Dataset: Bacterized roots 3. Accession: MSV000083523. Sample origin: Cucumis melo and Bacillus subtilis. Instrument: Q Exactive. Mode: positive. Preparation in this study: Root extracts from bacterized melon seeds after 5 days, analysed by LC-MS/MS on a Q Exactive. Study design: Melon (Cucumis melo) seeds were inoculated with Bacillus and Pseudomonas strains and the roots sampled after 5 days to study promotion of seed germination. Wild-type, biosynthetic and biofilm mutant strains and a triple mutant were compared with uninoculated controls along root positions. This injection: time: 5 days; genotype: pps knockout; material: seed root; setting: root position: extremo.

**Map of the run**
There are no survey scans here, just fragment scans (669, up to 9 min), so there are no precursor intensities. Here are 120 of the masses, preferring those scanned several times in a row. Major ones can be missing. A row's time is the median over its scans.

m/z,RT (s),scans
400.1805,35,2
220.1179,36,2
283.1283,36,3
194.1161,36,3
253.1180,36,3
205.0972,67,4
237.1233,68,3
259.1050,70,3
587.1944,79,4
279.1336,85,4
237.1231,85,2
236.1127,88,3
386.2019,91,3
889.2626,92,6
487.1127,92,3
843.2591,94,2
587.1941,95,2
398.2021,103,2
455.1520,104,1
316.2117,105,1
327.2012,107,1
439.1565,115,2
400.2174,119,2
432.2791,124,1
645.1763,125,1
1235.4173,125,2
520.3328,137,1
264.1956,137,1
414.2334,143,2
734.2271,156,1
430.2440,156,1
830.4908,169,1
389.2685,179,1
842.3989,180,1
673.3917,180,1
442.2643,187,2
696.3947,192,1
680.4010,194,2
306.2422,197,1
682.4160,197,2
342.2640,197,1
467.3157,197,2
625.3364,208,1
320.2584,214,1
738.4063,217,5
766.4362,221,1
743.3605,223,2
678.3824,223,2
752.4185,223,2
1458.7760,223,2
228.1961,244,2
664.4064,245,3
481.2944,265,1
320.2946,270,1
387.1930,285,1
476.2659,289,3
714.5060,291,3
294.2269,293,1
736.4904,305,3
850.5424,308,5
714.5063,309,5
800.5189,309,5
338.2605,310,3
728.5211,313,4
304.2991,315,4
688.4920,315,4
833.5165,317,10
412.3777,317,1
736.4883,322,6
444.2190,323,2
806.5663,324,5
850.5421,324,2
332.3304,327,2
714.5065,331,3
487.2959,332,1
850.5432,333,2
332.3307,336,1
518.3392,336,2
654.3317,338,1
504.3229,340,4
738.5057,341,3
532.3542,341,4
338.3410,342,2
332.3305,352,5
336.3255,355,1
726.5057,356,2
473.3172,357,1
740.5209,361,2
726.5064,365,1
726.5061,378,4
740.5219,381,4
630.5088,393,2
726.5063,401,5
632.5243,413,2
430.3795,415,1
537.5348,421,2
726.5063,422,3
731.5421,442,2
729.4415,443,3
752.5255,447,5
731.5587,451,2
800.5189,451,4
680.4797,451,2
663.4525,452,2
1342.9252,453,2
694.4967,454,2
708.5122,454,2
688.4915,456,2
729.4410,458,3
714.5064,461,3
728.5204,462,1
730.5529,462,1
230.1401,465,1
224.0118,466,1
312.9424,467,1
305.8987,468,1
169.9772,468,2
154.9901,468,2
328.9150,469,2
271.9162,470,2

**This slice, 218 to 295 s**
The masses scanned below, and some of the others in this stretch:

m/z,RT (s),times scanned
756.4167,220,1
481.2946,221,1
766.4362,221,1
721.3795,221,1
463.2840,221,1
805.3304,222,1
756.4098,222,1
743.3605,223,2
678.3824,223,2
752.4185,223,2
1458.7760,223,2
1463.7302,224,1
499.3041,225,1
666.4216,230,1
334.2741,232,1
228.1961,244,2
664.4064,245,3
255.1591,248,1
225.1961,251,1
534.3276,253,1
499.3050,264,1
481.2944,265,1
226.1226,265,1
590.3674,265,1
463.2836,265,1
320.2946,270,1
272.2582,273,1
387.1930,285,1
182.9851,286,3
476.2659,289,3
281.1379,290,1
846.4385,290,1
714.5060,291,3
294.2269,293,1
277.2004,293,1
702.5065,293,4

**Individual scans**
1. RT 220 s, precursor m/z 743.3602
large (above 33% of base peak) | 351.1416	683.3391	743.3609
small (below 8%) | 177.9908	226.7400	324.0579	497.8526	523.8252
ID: Likely Cucurbitacin B 2-O-beta-D-glucoside, CC(=O)OC(C)(C)C=CC(=O)C(C)(O)C1C(O)CC2(C)C3CC=C4C(CC(OC5OC(CO)C(O)C(O)C5O)C(=O)C4(C)C)C3(C)C(=O)CC12C or a close isomer (C38H56O13, [M+Na]+). Estimated probability 0.78.
Fragment ions: 351.1416: C16H24NaO7+ | 683.3391: C36H52NaO11+ (loss of C2H4O2) | 743.3609: C38H56NaO13+ (precursor)
Structure candidates for C38H56O13 [M+Na]+, most likely first: Cucurbitacin B 2-O-beta-D-glucoside, CC(=O)OC(C)(C)C=CC(=O)C(C)(O)C1C(O)CC2(C)C3CC=C4C(CC(OC5OC(CO)C(O)C(O)C5O)C(=O)C4(C)C)C3(C)C(=O)CC12C (0.18) | CC(=O)OC1CC2(C)C3CC=C4C(CC(OC5OC(CO)C(O)C(O)C5O)C(=O)C4(C)C)C3(C)C(=O)CC2(C)C1C(C)(O)C(=O)C=CC(C)(C)O (in silico) (0.04) | CC(=O)OC(C)(C)C=CC(=O)C(C)(O)C1C(OC2OC(CO)C(O)C(O)C2O)CC2(C)C3CC=C4C(CC(O)C(=O)C4(C)C)C3(C)C(=O)CC12C (0.03) | not listed (0.75)

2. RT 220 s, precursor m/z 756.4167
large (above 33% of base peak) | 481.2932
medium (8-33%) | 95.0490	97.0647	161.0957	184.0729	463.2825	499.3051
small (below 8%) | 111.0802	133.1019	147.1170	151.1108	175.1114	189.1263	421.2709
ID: Tentative composition C38H62NO14+.

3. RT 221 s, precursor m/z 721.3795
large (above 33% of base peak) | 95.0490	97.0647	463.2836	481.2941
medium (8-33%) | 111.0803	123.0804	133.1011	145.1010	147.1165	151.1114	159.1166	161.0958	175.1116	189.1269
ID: Comes out with scan 1, and together they fit one molecule, C38H56O13, as [M+Na]+ there and [M+H]+ here. C38H56O13, seen as [M+H]+. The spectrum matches Cucurbitacin B 2-O-beta-D-glucoside, CC(=O)OC(C)(C)C=CC(=O)C(C)(O)C1C(O)CC2(C)C3CC=C4C(CC(OC5OC(CO)C(O)C(O)C5O)C(=O)C4(C)C)C3(C)C(=O)CC12C (MSI level 2). A positional isomer or stereoisomer could give the same spectrum.
Fragment ions: 95.0490: C6H7O+ | 97.0647: C6H9O+ | 111.0803: C7H11O+ | 123.0804: C8H11O+ | 133.1011: C10H13+ | 145.1010: C11H13+ | 147.1165: C11H15+ | 151.1114: C10H15O+ | 159.1166: C12H15+ | 161.0958: C11H13O+ | 175.1116: C12H15O+ | 189.1269: C13H17O+ | 463.2836: C30H39O4+ | 481.2941: C30H41O5+

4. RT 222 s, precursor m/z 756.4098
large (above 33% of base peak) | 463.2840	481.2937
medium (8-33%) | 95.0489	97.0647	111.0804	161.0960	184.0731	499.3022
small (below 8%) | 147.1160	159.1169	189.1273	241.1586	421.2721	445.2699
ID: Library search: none. No formula scored well. Small ions: 159.1169 C12H15+, 147.1160 C11H15+, 111.0804 C7H11O+, 97.0647 C6H9O+, 95.0489 C6H7O+.

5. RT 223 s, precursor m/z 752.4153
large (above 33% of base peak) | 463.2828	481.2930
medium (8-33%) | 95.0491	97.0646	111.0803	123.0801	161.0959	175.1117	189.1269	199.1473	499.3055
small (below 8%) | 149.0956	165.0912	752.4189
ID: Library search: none. Ranked ion formulas (unconfirmed): C46H58NO8+, score 0.37. Small ions: 165.0912 C10H13O2+, 123.0801 C8H11O+, 111.0803 C7H11O+, 97.0646 C6H9O+, 95.0491 C6H7O+.

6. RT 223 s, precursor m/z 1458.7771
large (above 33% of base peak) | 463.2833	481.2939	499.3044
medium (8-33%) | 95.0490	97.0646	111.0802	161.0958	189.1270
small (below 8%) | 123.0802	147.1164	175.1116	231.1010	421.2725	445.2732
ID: [2M+NH4]+ of C38H56O13; a weak lead is Cucurbitacin B 2-O-beta-D-glucoside, CC(=O)OC(C)(C)C=CC(=O)C(C)(O)C1C(O)CC2(C)C3CC=C4C(CC(OC5OC(CO)C(O)C(O)C5O)C(=O)C4(C)C)C3(C)C(=O)CC12C or something close to it. This ion alone may not settle the call. Estimated probability 0.69.
Fragment ions: 95.0490: C6H7O+ | 97.0646: C6H9O+ | 111.0802: C7H11O+ | 123.0802: C8H11O+ | 147.1164: C11H15+ | 161.0958: C11H13O+ | 175.1116: C12H15O+ | 189.1270: C13H17O+ | 231.1010: C14H15O3+ | 421.2725: C28H37O3+ | 445.2732: C30H37O3+ | 463.2833: C30H39O4+ | 481.2939: C30H41O5+ | 499.3044: C30H43O6+

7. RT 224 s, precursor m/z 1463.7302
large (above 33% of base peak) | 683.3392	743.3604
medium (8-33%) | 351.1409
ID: Elutes with scan 1, and the two masses fit one molecule, C38H56O13, as [M+Na]+ there and [2M+Na]+ here. So this ion is probably C76H112NaO26+.

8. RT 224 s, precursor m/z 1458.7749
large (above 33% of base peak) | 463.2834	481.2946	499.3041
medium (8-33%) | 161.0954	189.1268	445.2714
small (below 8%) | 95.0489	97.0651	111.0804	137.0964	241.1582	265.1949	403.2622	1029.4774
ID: [2M+NH4]+ of C38H56O13; a weak lead is Cucurbitacin B 2-O-beta-D-glucoside, CC(=O)OC(C)(C)C=CC(=O)C(C)(O)C1C(O)CC2(C)C3CC=C4C(CC(OC5OC(CO)C(O)C(O)C5O)C(=O)C4(C)C)C3(C)C(=O)CC12C or something close to it. This ion alone may not settle the call. Estimated probability 0.68.
Fragment ions: 97.0651: C6H9O+ | 111.0804: C7H11O+ | 161.0954: C11H13O+ | 189.1268: C13H17O+ | 241.1582: C17H21O+ | 403.2622: C28H35O2+ | 445.2714: C30H37O3+ | 463.2834: C30H39O4+ | 481.2946: C30H41O5+ | 499.3041: C30H43O6+

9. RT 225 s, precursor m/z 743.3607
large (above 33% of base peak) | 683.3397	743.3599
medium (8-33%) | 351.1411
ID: Likely Cucurbitacin B 2-O-beta-D-glucoside, CC(=O)OC(C)(C)C=CC(=O)C(C)(O)C1C(O)CC2(C)C3CC=C4C(CC(OC5OC(CO)C(O)C(O)C5O)C(=O)C4(C)C)C3(C)C(=O)CC12C or a close isomer (C38H56O13, [M+Na]+). Estimated probability 0.74.
Fragment ions: 351.1411: C16H24NaO7+ | 683.3397: C36H52NaO11+ (loss of C2H4O2) | 743.3599: C38H56NaO13+ (precursor)
Structure candidates for C38H56O13 [M+Na]+, most likely first: Cucurbitacin B 2-O-beta-D-glucoside, CC(=O)OC(C)(C)C=CC(=O)C(C)(O)C1C(O)CC2(C)C3CC=C4C(CC(OC5OC(CO)C(O)C(O)C5O)C(=O)C4(C)C)C3(C)C(=O)CC12C (0.17) | not listed (0.83)

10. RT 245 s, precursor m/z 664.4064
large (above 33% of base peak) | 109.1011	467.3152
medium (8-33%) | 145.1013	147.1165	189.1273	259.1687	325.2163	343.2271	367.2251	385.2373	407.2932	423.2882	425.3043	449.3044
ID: C36H58NO10+; most likely C36H54O10 as [M+NH4]+. No structure assigned. Estimated probability 0.89.
Fragment ions: 109.1011: C8H13+ | 145.1013: C11H13+ | 147.1165: C11H15+ | 189.1273: C13H17O+ | 259.1687: C17H23O2+ | 325.2163: C22H29O2+ | 343.2271: C22H31O3+ | 367.2251: C24H31O3+ | 385.2373: C24H33O4+ | 407.2932: C28H39O2+ | 423.2882: C28H39O3+ | 425.3043: C28H41O3+ | 467.3152: C30H43O4+
Structure candidates for C36H54O10 [M+NH4]+, most likely first: CC(C)=CC1CC(C)(O)C2C(CC3(C)C4CC=C5C(CC(OC6OC(CO)C(O)C(O)C6O)C(=O)C5(C)C)C4(C)C(=O)CC23C)O1 (in silico) (0.12) | not listed (0.88)

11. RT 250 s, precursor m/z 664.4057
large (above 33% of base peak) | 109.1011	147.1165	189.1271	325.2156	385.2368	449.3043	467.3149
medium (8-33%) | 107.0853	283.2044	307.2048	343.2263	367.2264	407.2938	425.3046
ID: C36H58NO10+; most likely C36H54O10 as [M+NH4]+. No structure assigned. Estimated probability 0.89. Class: Steroids and steroid derivatives.
Fragment ions: 107.0853: C8H11+ | 109.1011: C8H13+ | 147.1165: C11H15+ | 189.1271: C13H17O+ | 283.2044: C20H27O+ | 307.2048: C22H27O+ | 325.2156: C22H29O2+ | 343.2263: C22H31O3+ | 367.2264: C24H31O3+ | 385.2368: C24H33O4+ | 407.2938: C28H39O2+ | 425.3046: C28H41O3+ | 467.3149: C30H43O4+
Structure candidates for C36H54O10 [M+NH4]+, most likely first: CC(C)=CC1CC(C)(O)C2C(CC3(C)C4CC=C5C(CC(OC6OC(CO)C(O)C(O)C6O)C(=O)C5(C)C)C4(C)C(=O)CC23C)O1 (in silico) (0.12) | not listed (0.88)

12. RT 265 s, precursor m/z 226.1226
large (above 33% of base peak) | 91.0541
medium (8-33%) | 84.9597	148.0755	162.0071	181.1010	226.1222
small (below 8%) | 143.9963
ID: Tentative composition C15H16NO+. Estimated probability 0.82.
Fragment ions: 91.0541: C7H7+ | 148.0755: C9H10NO+ (loss of C6H6) | 181.1010: C14H13+ (loss of CH3NO) | 226.1222: C15H16NO+ (precursor)

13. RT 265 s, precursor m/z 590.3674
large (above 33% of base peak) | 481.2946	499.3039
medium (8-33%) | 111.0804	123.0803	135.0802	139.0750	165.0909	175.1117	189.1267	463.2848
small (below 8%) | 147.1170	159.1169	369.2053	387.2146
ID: [M+NH4]+ of C33H48O8; best candidate, uncertain: CCC(=O)OC(C)(C)C=CC(=O)C(C)(O)C1C(O)CC2(C)C3CC=C4C(CC(O)C(=O)C4(C)C)C3(C)C(=O)CC12C. Estimated probability 0.61.
Fragment ions: 111.0804: C7H11O+ | 123.0803: C8H11O+ | 135.0802: C9H11O+ | 139.0750: C8H11O2+ | 147.1170: C11H15+ | 159.1169: C12H15+ | 165.0909: C10H13O2+ | 175.1117: C12H15O+ | 189.1267: C13H17O+ | 369.2053: C23H29O4+ | 387.2146: C23H31O5+ | 463.2848: C30H39O4+ | 481.2946: C30H41O5+ | 499.3039: C30H43O6+ (loss of C3H9NO2)
Structure candidates for C33H48O8 [M+NH4]+, most likely first: CCC(=O)OC(C)(C)C=CC(=O)C(C)(O)C1C(O)CC2(C)C3CC=C4C(CC(O)C(=O)C4(C)C)C3(C)C(=O)CC12C (0.61) | not listed (0.39)

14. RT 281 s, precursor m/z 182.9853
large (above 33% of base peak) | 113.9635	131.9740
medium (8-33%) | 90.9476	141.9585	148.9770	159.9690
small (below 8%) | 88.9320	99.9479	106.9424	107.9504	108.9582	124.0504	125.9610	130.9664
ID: Likely inorganic or metal-containing ion. Estimated probability 0.80.

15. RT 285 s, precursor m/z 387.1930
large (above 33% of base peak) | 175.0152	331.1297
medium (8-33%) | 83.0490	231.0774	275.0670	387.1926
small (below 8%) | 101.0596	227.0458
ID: Tentative composition C21H27N2O5+. Estimated probability 0.75.
Fragment ions: 83.0490: C5H7O+ | 101.0596: C5H9O2+ | 275.0670: C13H11N2O5+ | 331.1297: C17H19N2O5+ (loss of C4H8) | 387.1926: C21H27N2O5+ (precursor)

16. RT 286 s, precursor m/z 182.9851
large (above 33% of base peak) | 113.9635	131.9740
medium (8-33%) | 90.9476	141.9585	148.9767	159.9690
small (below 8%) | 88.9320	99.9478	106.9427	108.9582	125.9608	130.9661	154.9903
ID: Likely inorganic or metal-containing ion. Estimated probability 0.80.

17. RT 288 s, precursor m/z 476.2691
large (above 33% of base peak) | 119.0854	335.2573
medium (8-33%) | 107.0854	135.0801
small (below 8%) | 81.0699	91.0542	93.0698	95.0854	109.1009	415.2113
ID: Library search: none. No formula scored well. Small ions: 135.0801 C9H11O+, 119.0854 C9H11+, 107.0854 C8H11+, 95.0854 C7H11+, 81.0699 C6H9+.

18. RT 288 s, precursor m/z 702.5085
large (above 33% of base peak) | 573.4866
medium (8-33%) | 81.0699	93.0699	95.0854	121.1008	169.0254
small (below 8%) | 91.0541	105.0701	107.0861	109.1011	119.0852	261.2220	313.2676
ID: [M+NH4]+ of C38H69O8P; a weak lead is CCC=CCC=CCC=CCCCCCCCC(=O)OC(COC(=O)CCCCCCCCCCCCCCC)COP(=O)(O)OC or something close to it. Estimated probability 0.60. Class: Glycerophospholipids.
Fragment ions: 81.0699: C6H9+ | 91.0541: C7H7+ | 93.0699: C7H9+ | 95.0854: C7H11+ | 109.1011: C8H13+ | 119.0852: C9H11+ | 121.1008: C9H13+ | 169.0254: C4H10O5P+ | 573.4866: C37H65O4+

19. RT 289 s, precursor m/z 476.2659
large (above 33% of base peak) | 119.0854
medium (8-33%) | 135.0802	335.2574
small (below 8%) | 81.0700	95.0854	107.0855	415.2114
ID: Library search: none. Ranked ion formulas (unconfirmed): C26H38NO7+, score 0.19; C23H42NO7S+, score 0.08. Small ions: 135.0802 C9H11O+, 119.0854 C9H11+, 107.0855 C8H11+.

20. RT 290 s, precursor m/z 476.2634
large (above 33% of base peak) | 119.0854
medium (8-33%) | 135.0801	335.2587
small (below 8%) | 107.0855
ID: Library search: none. Ranked ion formulas (unconfirmed): C26H38NO7+, score 0.81. Under C26H38NO7+: assigned product ions: 335.2587 C21H35O3+, 135.0801 C9H11O+, 119.0854 C9H11+, 107.0855 C8H11+.

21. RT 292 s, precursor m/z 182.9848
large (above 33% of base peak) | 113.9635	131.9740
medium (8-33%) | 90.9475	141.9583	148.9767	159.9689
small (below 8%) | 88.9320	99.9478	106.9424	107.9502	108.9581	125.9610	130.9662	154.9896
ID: Reads as iron adduct ion (FeC5H7N2O2+). Estimated probability 0.91.

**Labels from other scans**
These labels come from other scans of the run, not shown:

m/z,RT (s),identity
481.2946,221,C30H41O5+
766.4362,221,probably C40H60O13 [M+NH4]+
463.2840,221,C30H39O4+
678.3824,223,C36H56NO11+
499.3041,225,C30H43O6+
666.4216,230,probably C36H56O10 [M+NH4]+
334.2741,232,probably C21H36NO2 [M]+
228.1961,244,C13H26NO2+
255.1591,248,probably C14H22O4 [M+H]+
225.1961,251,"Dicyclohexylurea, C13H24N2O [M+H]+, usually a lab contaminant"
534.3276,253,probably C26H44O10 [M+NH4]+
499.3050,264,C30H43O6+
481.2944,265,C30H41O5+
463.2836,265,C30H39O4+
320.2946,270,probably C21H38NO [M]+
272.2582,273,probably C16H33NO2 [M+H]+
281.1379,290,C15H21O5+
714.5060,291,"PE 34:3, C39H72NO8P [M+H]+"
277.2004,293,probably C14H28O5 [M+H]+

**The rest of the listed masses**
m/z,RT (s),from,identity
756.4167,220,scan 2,tentatively C38H62NO14+
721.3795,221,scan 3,"putatively Cucurbitacin B 2-O-beta-D-glucoside or an isomer, C38H56O13 [M+H]+"
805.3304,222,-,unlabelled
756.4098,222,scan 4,unlabelled
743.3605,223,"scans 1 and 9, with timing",probably [M+Na]+ of the molecule that gives 721.3795 (putatively Cucurbitacin B 2-O-beta-D-glucoside or an isomer)
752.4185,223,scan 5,unlabelled
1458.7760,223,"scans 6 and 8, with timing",probably [2M+NH4]+ of the molecule that gives 721.3795 (putatively Cucurbitacin B 2-O-beta-D-glucoside or an isomer)
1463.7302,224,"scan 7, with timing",probably [2M+Na]+ of the molecule that gives 721.3795 (putatively Cucurbitacin B 2-O-beta-D-glucoside or an isomer)
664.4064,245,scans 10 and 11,probably C36H54O10 [M+NH4]+
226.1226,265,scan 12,tentatively C15H16NO+
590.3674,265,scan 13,"tentatively CCC(=O)OC(C)(C)C=CC(=O)C(C)(O)C1C(O)CC2(C)C3CC=C4C(CC(O)C(=O)C4(C)C)C3(C)C(=O)CC12C, C33H48O8 [M+NH4]+"
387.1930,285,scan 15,tentatively C21H27N2O5+
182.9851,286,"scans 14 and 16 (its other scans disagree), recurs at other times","probably an inorganic or metal-containing ion (perhaps background, or a peak's tail)"
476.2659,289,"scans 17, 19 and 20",unlabelled
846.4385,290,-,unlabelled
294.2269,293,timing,probably [M+NH4]+ of the molecule that gives 277.2004 (C14H28O5)
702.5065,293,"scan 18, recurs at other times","tentatively CCC=CCC=CCC=CCCCCCCCC(=O)OC(COC(=O)CCCCCCCCCCCCCCC)COP(=O)(O)OC or an isomer, C38H69O8P [M+NH4]+ (perhaps background, or a peak's tail)"

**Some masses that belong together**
- At 221 s, 4 masses probably come from one molecule, putatively Cucurbitacin B 2-O-beta-D-glucoside or an isomer (C38H56O13): 721.3795 [M+H]+, 743.3605 [M+Na]+, 1463.7302 [2M+Na]+ and 1458.7760 [2M+NH4]+.
- At 293 s, 2 masses probably come from one molecule, C14H28O5: 277.2004 [M+H]+ and 294.2269 [M+NH4]+.